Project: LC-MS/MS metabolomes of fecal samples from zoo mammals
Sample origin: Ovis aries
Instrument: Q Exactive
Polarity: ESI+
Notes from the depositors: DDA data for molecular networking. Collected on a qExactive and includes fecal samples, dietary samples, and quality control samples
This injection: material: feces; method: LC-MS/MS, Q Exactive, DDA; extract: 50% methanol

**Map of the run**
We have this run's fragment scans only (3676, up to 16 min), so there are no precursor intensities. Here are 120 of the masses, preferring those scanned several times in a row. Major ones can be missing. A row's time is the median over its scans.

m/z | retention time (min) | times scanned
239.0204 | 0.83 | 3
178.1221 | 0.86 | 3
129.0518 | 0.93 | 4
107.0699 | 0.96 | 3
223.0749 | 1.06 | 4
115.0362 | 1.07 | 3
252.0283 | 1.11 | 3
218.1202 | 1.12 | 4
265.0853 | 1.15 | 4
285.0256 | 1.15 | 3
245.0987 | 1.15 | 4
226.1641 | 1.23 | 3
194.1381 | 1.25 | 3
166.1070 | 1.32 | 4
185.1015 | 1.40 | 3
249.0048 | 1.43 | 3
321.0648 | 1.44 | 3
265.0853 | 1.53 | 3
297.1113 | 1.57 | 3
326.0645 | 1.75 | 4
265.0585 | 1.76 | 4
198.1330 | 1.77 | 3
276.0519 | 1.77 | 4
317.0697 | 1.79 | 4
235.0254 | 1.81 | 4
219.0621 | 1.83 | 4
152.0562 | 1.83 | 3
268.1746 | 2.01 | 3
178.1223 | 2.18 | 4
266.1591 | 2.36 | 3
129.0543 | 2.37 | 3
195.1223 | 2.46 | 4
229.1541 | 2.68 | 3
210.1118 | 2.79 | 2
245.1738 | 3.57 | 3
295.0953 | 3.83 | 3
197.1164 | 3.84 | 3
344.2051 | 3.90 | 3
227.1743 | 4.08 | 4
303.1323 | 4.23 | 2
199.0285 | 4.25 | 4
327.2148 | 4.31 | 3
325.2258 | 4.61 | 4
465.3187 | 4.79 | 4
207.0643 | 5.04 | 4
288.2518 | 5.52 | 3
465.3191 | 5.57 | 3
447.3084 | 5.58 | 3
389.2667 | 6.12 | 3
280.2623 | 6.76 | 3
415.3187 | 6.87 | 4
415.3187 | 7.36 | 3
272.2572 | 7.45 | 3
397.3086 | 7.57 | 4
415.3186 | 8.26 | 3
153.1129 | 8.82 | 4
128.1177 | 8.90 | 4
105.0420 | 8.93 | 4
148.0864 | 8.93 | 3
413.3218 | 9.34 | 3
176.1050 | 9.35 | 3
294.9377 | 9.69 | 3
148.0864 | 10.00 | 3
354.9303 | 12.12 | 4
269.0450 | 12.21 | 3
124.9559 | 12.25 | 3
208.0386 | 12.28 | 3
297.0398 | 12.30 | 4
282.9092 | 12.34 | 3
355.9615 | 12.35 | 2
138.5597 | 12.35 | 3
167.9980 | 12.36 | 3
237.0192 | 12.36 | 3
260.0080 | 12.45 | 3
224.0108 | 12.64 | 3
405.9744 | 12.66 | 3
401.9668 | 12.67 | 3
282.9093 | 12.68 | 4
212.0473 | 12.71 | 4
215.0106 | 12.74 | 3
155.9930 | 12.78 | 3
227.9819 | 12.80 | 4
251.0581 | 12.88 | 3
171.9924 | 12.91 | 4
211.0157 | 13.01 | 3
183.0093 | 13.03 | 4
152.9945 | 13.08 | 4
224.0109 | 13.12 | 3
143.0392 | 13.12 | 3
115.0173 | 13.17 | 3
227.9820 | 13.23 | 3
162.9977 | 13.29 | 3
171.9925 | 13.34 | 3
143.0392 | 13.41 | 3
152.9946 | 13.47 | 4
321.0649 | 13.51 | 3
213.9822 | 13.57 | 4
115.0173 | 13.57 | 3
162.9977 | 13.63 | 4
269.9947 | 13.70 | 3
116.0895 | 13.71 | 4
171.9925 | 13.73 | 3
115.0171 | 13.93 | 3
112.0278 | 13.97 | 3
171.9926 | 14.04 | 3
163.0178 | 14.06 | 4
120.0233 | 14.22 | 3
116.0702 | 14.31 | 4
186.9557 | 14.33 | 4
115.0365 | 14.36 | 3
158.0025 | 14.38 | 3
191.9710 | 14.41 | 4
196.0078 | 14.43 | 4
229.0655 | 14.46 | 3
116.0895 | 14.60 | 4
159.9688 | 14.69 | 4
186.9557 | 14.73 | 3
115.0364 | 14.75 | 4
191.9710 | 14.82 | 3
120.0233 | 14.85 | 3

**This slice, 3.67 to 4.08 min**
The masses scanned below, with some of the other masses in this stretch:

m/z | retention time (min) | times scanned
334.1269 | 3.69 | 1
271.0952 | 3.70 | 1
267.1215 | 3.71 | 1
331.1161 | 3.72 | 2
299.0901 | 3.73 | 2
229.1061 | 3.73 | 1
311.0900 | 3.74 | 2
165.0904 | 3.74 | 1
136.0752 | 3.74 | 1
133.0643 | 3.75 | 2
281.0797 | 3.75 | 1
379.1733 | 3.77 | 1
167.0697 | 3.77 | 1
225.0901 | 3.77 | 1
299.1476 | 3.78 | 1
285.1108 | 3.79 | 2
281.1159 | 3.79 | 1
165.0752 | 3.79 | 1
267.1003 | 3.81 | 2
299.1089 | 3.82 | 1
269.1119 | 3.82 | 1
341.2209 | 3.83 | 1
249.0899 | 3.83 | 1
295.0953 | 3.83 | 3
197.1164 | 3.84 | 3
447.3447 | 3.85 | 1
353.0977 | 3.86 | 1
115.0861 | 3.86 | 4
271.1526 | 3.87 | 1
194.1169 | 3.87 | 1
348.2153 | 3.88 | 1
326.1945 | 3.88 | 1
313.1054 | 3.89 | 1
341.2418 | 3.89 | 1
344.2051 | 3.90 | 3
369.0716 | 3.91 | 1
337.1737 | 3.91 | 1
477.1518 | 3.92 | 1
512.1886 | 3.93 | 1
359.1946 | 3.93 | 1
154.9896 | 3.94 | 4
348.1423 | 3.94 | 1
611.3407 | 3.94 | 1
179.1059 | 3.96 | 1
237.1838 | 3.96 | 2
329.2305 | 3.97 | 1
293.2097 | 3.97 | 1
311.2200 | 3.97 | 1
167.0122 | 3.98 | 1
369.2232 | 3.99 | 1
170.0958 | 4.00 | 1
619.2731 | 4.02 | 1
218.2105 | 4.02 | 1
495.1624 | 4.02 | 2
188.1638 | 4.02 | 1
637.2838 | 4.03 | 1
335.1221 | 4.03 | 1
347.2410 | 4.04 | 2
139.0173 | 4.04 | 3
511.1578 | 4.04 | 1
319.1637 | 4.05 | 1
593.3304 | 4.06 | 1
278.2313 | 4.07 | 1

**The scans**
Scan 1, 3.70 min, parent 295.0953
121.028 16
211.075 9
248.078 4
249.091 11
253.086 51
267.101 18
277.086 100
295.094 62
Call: Precursor loses H2O to 277.086, CO to 267.101, C2H2O to 253.086, CH2O2 to 249.091. Formula candidates: C10H19N2O6S+, score 0.08. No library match.

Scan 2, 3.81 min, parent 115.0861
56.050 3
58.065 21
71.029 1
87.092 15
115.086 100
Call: Tentatively 1,3-Dimethyl-2-imidazolidinone, CN1CCN(C)C1=O (C5H10N2O, [M+H]+). Confidence 0.68.
Structure candidates for C5H10N2O [M+H]+, most likely first: 1,3-Dimethyl-2-imidazolidinone, CN1CCN(C)C1=O (68%); 1-methylpiperazin-2-one, CN1CCNCC1=O (7%); other (25%)
Assigned peaks: 115.086 C5H11N2O+ (precursor); 87.092 C4H11N2+; 58.065 C3H8N+; 56.050 C3H6N+

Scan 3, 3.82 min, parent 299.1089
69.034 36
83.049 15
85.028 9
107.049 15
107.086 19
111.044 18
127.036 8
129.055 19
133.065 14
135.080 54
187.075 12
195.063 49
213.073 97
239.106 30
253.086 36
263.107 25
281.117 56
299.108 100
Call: Low-mass fragments fit 135.080 C9H11O+, 129.055 C6H9O3+, 111.044 C6H7O2+, 107.086 C8H11+, 107.049 C7H7O+, 85.028 C4H5O2+, 83.049 C5H7O+, 69.034 C4H5O+. Formula: undetermined. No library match.

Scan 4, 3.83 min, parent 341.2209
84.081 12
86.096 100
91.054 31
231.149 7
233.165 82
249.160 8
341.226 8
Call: C21H29N2O2+; most likely C21H28N2O2 as [M+H]+. No structure assigned. Confidence 0.88.
Assigned peaks: 341.226 C21H29N2O2+ (precursor); 249.160 C14H21N2O2+; 233.165 C14H21N2O+; 231.149 C14H19N2O+; 91.054 C7H7+; 86.096 C5H12N+; 84.081 C5H10N+

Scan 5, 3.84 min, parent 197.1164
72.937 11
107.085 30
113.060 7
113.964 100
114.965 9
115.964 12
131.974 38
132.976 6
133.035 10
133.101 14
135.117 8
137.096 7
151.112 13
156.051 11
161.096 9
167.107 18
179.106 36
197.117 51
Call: Composition C11H17O3+; not identified further. Much of the strong signal is not assigned to this ion.

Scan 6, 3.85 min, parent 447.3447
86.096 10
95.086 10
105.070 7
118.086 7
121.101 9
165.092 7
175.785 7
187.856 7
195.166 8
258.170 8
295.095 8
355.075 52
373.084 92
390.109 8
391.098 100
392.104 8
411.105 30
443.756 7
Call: Best ion formula, uncertain: C28H47O4+. This scan alone may not settle the call. Much of the strong signal is not assigned to this ion.

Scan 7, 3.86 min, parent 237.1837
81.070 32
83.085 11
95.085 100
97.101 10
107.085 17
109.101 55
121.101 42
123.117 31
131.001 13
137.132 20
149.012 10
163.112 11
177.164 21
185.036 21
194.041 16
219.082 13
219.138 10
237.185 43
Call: C15H25O2+; most likely C15H24O2 as [M+H]+. No structure assigned. Confidence 0.84.
Assigned peaks: 237.185 C15H25O2+ (precursor); 177.164 C13H21+; 163.112 C11H15O+; 137.132 C10H17+; 123.117 C9H15+; 121.101 C9H13+; 109.101 C8H13+; 107.085 C8H11+; 97.101 C7H13+; 95.085 C7H11+; 83.085 C6H11+; 81.070 C6H9+

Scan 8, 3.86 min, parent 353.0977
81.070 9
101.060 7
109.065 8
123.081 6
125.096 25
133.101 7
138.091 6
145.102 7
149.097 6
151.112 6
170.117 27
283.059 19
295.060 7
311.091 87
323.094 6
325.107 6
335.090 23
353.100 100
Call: Best ion formula, uncertain: C18H18NaO6+. Confidence 0.68.
Assigned peaks: 353.100 C18H18NaO6+ (precursor); 311.091 C18H15O5+; 283.059 C16H11O5+; 151.112 C10H15O+; 149.097 C10H13O+; 145.102 C11H13+; 133.101 C10H13+; 125.096 C8H13O+; 123.081 C8H11O+; 109.065 C7H9O+; 101.060 C5H9O2+; 81.070 C6H9+

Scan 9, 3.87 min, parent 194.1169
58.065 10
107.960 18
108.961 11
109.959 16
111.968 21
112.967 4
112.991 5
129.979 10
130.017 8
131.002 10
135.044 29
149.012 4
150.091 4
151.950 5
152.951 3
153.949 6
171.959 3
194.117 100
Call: C11H16NO2+; most likely C11H15NO2 as [M+H]+. No structure assigned.

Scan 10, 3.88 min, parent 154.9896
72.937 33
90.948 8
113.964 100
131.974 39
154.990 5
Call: Likely inorganic or metal-containing ion. Confidence 0.80.

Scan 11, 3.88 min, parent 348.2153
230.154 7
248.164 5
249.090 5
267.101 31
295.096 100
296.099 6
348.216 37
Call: Best ion formula, uncertain: C20H30NO4+. This scan alone may not settle the call. Much of the strong signal is not assigned to this ion.

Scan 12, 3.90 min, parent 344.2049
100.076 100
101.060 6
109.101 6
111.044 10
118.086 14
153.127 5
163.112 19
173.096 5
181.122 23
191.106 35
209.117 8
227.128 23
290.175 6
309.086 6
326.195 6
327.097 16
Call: C17H30NO6+; most likely C17H29NO6 as [M+H]+. No structure assigned. Confidence 0.72.
Assigned peaks: 326.195 C17H28NO5+; 290.175 C17H24NO3+; 227.128 C12H19O4+; 209.117 C12H17O3+; 181.122 C11H17O2+; 173.096 C12H13O+; 163.112 C11H15O+; 153.127 C10H17O+; 118.086 C5H12NO2+; 111.044 C6H7O2+; 109.101 C8H13+; 101.060 C5H9O2+; 100.076 C5H10NO+

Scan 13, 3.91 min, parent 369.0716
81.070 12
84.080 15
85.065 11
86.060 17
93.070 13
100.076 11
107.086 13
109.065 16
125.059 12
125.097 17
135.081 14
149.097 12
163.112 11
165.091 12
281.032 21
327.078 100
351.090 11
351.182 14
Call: Low-mass fragments fit 163.112 C11H15O+, 135.081 C9H11O+, 125.097 C8H13O+, 109.065 C7H9O+, 107.086 C8H11+, 100.076 C5H10NO+, 93.070 C7H9+, 86.060 C4H8NO+, 85.065 C5H9O+, 84.080 C5H10N+, 81.070 C6H9+. Formula: undetermined. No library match.

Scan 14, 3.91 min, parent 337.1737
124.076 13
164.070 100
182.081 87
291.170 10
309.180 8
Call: Best ion formula, uncertain: C17H25N2O5+. This scan alone may not settle the call. Confidence 0.58.
Assigned peaks: 309.180 C16H25N2O4+; 291.170 C16H23N2O3+; 182.081 C9H12NO3+; 164.070 C9H10NO2+; 124.076 C7H10NO+

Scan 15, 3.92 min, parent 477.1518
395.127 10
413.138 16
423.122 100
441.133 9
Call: C27H25O8+; most likely C27H24O8 as [M+H]+. No structure assigned. Confidence 0.90.
Assigned peaks: 441.133 C27H21O6+; 423.122 C27H19O5+; 413.138 C26H21O5+; 395.127 C26H19O4+

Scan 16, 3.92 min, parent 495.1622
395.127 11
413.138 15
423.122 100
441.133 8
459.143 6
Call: Best ion formula, uncertain: C27H27O9+. Confidence 0.51.
Assigned peaks: 459.143 C27H23O7+; 441.133 C27H21O6+; 423.122 C27H19O5+; 413.138 C26H21O5+; 395.127 C26H19O4+

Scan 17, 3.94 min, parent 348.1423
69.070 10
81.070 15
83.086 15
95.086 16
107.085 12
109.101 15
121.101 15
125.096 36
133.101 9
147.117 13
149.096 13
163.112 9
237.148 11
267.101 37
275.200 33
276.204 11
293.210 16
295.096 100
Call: C18H22NO6+; most likely C18H18O6 as [M+NH4]+. No structure assigned. Confidence 0.87.
Assigned peaks: 295.096 C18H15O4+; 267.101 C17H15O3+; 163.112 C11H15O+; 149.096 C10H13O+; 147.117 C11H15+; 133.101 C10H13+; 125.096 C8H13O+; 121.101 C9H13+; 109.101 C8H13+; 107.085 C8H11+; 95.086 C7H11+; 83.086 C6H11+; 81.070 C6H9+; 69.070 C5H9+

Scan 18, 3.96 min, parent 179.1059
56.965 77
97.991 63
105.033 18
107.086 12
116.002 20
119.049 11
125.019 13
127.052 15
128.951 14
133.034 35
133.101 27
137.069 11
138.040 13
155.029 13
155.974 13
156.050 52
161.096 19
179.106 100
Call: C11H15O2+; most likely C11H14O2 as [M+H]+. No structure assigned. Much of the strong signal is not assigned to this ion.

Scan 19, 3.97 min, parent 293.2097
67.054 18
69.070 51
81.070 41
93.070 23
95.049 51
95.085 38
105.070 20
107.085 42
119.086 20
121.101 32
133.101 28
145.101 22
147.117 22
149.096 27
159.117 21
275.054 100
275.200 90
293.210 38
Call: Composition C18H29O3+; not identified further. Confidence 1.00.
Assigned peaks: 293.210 C18H29O3+ (precursor); 275.200 C18H27O2+; 159.117 C12H15+; 149.096 C10H13O+; 147.117 C11H15+; 145.101 C11H13+; 133.101 C10H13+; 121.101 C9H13+; 119.086 C9H11+; 107.085 C8H11+; 105.070 C8H9+; 95.085 C7H11+; 95.049 C6H7O+; 93.070 C7H9+; 81.070 C6H9+; 69.070 C5H9+; 67.054 C5H7+

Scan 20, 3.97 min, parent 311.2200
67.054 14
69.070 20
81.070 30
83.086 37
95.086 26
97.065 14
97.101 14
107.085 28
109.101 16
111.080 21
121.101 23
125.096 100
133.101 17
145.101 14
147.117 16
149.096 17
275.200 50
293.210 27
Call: Composition C18H31O4+; not identified further. Confidence 1.00. Likely class: Fatty Acyls.
Assigned peaks: 293.210 C18H29O3+; 275.200 C18H27O2+; 149.096 C10H13O+; 147.117 C11H15+; 145.101 C11H13+; 133.101 C10H13+; 125.096 C8H13O+; 121.101 C9H13+; 111.080 C7H11O+; 109.101 C8H13+; 107.085 C8H11+; 97.101 C7H13+; 97.065 C6H9O+; 95.086 C7H11+; 83.086 C6H11+; 81.070 C6H9+; 69.070 C5H9+; 67.054 C5H7+

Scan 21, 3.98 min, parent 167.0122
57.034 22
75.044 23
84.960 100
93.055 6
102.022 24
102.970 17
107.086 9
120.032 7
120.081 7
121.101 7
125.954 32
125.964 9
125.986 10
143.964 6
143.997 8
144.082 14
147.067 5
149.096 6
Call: Probably not a sample metabolite as such: calcium adduct ion, CaC5H7N2O2+. Confidence 0.60.

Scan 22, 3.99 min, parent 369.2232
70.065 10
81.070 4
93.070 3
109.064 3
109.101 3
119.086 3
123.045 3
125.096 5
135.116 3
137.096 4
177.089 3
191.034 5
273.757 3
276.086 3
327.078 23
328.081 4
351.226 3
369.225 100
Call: Low-mass fragments fit 137.096 C9H13O+, 135.116 C10H15+, 125.096 C8H13O+, 119.086 C9H11+, 109.101 C8H13+, 93.070 C7H9+, 81.070 C6H9+, 70.065 C4H8N+. Commonly read as 70.065 (proline immonium), though other structures fit. Formula: undetermined. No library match.

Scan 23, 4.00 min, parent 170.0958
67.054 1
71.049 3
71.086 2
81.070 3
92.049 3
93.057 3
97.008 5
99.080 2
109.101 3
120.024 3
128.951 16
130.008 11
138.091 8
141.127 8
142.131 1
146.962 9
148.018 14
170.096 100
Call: Best ion formula, uncertain: C12H12N+.

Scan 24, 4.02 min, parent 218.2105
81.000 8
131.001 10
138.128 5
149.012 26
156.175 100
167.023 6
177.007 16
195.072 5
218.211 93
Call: C12H28NO2+; most likely C12H27NO2 as [M+H]+. No structure assigned. Confidence 0.98. Likely class: Organonitrogen compounds.
Structure candidates for C12H27NO2 [M+H]+, most likely first: 2-[2-(octylamino)ethoxy]ethanol, CCCCCCCCNCCOCCO (29%); other (71%)
Assigned peaks: 218.211 C12H28NO2+ (precursor); 156.175 C10H22N+; 138.128 C9H16N+

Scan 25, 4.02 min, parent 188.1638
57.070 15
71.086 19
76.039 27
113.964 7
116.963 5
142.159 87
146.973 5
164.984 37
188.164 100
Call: C10H22NO2+; most likely C10H21NO2 as [M+H]+. No structure assigned. Confidence 0.99. Likely class: Carboxylic acids and derivatives.
Structure candidates for C10H21NO2 [M+H]+, most likely first: 2-(octylamino)acetic acid, CCCCCCCCNCC(=O)O (24%); other (76%)
Assigned peaks: 188.164 C10H22NO2+ (precursor); 142.159 C9H20N+; 76.039 C2H6NO2+; 71.086 C5H11+; 57.070 C4H9+

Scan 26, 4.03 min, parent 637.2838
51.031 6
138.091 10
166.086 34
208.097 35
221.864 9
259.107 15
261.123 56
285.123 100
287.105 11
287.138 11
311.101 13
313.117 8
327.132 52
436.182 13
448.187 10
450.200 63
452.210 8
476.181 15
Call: Best ion formula, uncertain: C33H41N4O9+. Confidence 0.70. Likely class: Tetrapyrroles and derivatives.
Structure candidates for C33H40N4O9 [M+H]+, most likely first: C=CC1=C(C)C(=O)NC1(O)Cc1[nH]c(CC2=C(C)C3C(=O)C(=O)C(=C4NC(C(=O)O)C(C)C4CCC(=O)O)C3N2)c(CC)c1CO (18%); CCc1c(Cc2[nH]c3c(c2C)C(=O)CC3=C2NC(CC(=O)O)C(C)C2CC(=O)O)[nH]c(CC2(O)NC(=O)C(C)=C2C2CO2)c1CO (in silico) (6%); other (76%)
Assigned peaks: 476.181 C26H26N3O6+; 450.200 C22H30N2O8+•; 448.187 C25H26N3O5+; 436.182 C21H28N2O8+•; 327.132 C15H21NO7+•; 313.117 C17H17N2O4+; 311.101 C14H17NO7+•; 287.138 C16H19N2O3+; 287.105 C18H13N3O+•; 285.123 C16H17N2O3+; 261.123 C14H17N2O3+; 259.107 C14H15N2O3+; 208.097 C11H14NO3+; 166.086 C9H12NO2+; 138.091 C8H12NO+

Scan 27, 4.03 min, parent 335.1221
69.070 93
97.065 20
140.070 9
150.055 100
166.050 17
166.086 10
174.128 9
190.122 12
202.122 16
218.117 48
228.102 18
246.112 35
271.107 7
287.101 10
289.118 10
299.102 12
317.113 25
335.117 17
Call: Composition C16H19N2O6+; not identified further. Confidence 0.95.
Assigned peaks: 317.113 C16H17N2O5+; 299.102 C16H15N2O4+; 289.118 C15H17N2O4+; 271.107 C15H15N2O3+; 246.112 C14H16NO3+; 228.102 C14H14NO2+; 218.117 C13H16NO2+; 202.122 C13H16NO+; 190.122 C12H16NO+; 174.128 C12H16N+; 166.086 C9H12NO2+; 166.050 C8H8NO3+; 150.055 C8H8NO2+; 140.070 C7H10NO2+; 97.065 C6H9O+; 69.070 C5H9+

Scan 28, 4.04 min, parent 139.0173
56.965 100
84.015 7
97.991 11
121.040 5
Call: Probably not a sample metabolite as such: calcium adduct ion, CaC4H7N2O+. Confidence 0.92.

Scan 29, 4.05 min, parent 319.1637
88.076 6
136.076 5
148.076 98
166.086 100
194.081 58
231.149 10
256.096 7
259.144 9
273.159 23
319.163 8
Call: C17H23N2O4+; most likely C17H22N2O4 as [M+H]+. No structure assigned. Confidence 0.93.
Assigned peaks: 319.163 C17H23N2O4+ (precursor); 273.159 C16H21N2O2+; 259.144 C15H19N2O2+; 256.096 C15H14NO3+; 231.149 C14H19N2O+; 194.081 C10H12NO3+; 166.086 C9H12NO2+; 148.076 C9H10NO+; 136.076 C8H10NO+; 88.076 C4H10NO+

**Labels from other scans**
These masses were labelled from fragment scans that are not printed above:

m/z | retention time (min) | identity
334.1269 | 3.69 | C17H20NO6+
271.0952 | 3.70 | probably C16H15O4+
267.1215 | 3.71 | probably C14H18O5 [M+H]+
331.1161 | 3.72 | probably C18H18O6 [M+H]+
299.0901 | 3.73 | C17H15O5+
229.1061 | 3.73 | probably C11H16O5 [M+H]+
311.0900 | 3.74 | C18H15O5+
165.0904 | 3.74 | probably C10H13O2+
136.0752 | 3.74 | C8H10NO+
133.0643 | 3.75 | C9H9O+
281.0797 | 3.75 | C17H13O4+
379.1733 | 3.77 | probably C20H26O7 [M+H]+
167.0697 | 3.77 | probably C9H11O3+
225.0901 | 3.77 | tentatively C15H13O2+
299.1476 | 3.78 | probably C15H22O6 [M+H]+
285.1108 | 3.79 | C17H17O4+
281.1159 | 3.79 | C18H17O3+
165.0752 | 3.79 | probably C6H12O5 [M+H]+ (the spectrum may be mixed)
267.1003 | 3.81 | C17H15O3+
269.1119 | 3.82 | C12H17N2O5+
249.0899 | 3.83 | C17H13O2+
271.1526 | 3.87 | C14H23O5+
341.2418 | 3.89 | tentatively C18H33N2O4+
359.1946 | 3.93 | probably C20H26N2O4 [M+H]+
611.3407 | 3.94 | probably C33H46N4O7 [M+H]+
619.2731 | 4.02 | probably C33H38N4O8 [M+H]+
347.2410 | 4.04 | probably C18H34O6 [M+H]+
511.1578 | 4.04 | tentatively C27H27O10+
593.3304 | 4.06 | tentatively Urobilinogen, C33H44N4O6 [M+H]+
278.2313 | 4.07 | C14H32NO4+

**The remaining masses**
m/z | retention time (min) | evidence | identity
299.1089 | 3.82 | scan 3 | unknown
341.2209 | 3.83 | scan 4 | probably C21H28N2O2 [M+H]+
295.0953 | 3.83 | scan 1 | unknown
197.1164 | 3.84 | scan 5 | probably C11H17O3+ (the spectrum may be mixed)
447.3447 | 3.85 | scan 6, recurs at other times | tentatively C28H47O4+ (the spectrum may be mixed) (perhaps background, or a peak's tail)
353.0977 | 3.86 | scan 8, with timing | probably [M+Na]+ of the molecule that gives 348.1423 (C18H18O6)
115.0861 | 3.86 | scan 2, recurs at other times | tentatively 1,3-Dimethyl-2-imidazolidinone, C5H10N2O [M+H]+ (perhaps background, or a peak's tail)
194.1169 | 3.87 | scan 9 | probably C11H15NO2 [M+H]+
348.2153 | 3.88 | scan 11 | tentatively C20H30NO4+ (the spectrum may be mixed)
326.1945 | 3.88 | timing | probably [M+H-H2O]+ of the molecule that gives 344.2051 (C17H29NO6)
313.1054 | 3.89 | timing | probably [M+H-H2O]+ of the molecule that gives 348.1423 (C18H18O6)
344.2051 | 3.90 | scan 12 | probably C17H29NO6 [M+H]+
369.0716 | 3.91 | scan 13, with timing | probably [M+K]+ of the molecule that gives 348.1423 (C18H18O6)
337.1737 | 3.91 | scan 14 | tentatively C17H25N2O5+
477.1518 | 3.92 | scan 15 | probably C27H24O8 [M+H]+
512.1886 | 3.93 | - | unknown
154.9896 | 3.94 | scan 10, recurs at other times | probably an inorganic or metal-containing ion (perhaps background, or a peak's tail)
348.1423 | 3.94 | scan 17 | probably C18H18O6 [M+NH4]+
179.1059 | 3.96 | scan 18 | probably C11H14O2 [M+H]+ (the spectrum may be mixed)
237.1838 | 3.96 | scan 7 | probably C15H24O2 [M+H]+
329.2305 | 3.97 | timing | probably [M+H-H2O]+ of the molecule that gives 347.2410 (C18H34O6)
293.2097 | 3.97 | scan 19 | C18H29O3+
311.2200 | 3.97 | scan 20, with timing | probably [M+H-2H2O]+ of the molecule that gives 347.2410 (C18H34O6)
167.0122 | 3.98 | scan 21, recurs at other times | probably a calcium adduct ion (perhaps background, or a peak's tail)
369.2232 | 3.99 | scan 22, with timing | probably [M+Na]+ of the molecule that gives 347.2410 (C18H34O6)
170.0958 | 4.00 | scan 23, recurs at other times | tentatively C12H12N+ (perhaps background, or a peak's tail)
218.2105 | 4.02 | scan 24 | probably C12H27NO2 [M+H]+
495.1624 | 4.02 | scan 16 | tentatively C27H27O9+
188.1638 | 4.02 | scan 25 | probably C10H21NO2 [M+H]+
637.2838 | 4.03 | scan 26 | tentatively C33H41N4O9+
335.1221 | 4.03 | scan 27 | C16H19N2O6+
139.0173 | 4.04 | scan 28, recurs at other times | probably a calcium adduct ion (perhaps background, or a peak's tail)
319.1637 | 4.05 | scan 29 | probably C17H22N2O4 [M+H]+

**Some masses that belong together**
- At 3.90 min, 2 masses probably come from one molecule, C17H29NO6: 344.2051 [M+H]+ and 326.1945 [M+H-H2O]+.
- At 3.94 min, 4 masses probably come from one molecule, C18H18O6: 348.1423 [M+NH4]+, 353.0977 [M+Na]+, 369.0716 [M+K]+ and 313.1054 [M+H-H2O]+.
- At 4.04 min, 4 masses probably come from one molecule, C18H34O6: 347.2410 [M+H]+, 369.2232 [M+Na]+, 329.2305 [M+H-H2O]+ and 311.2200 [M+H-2H2O]+.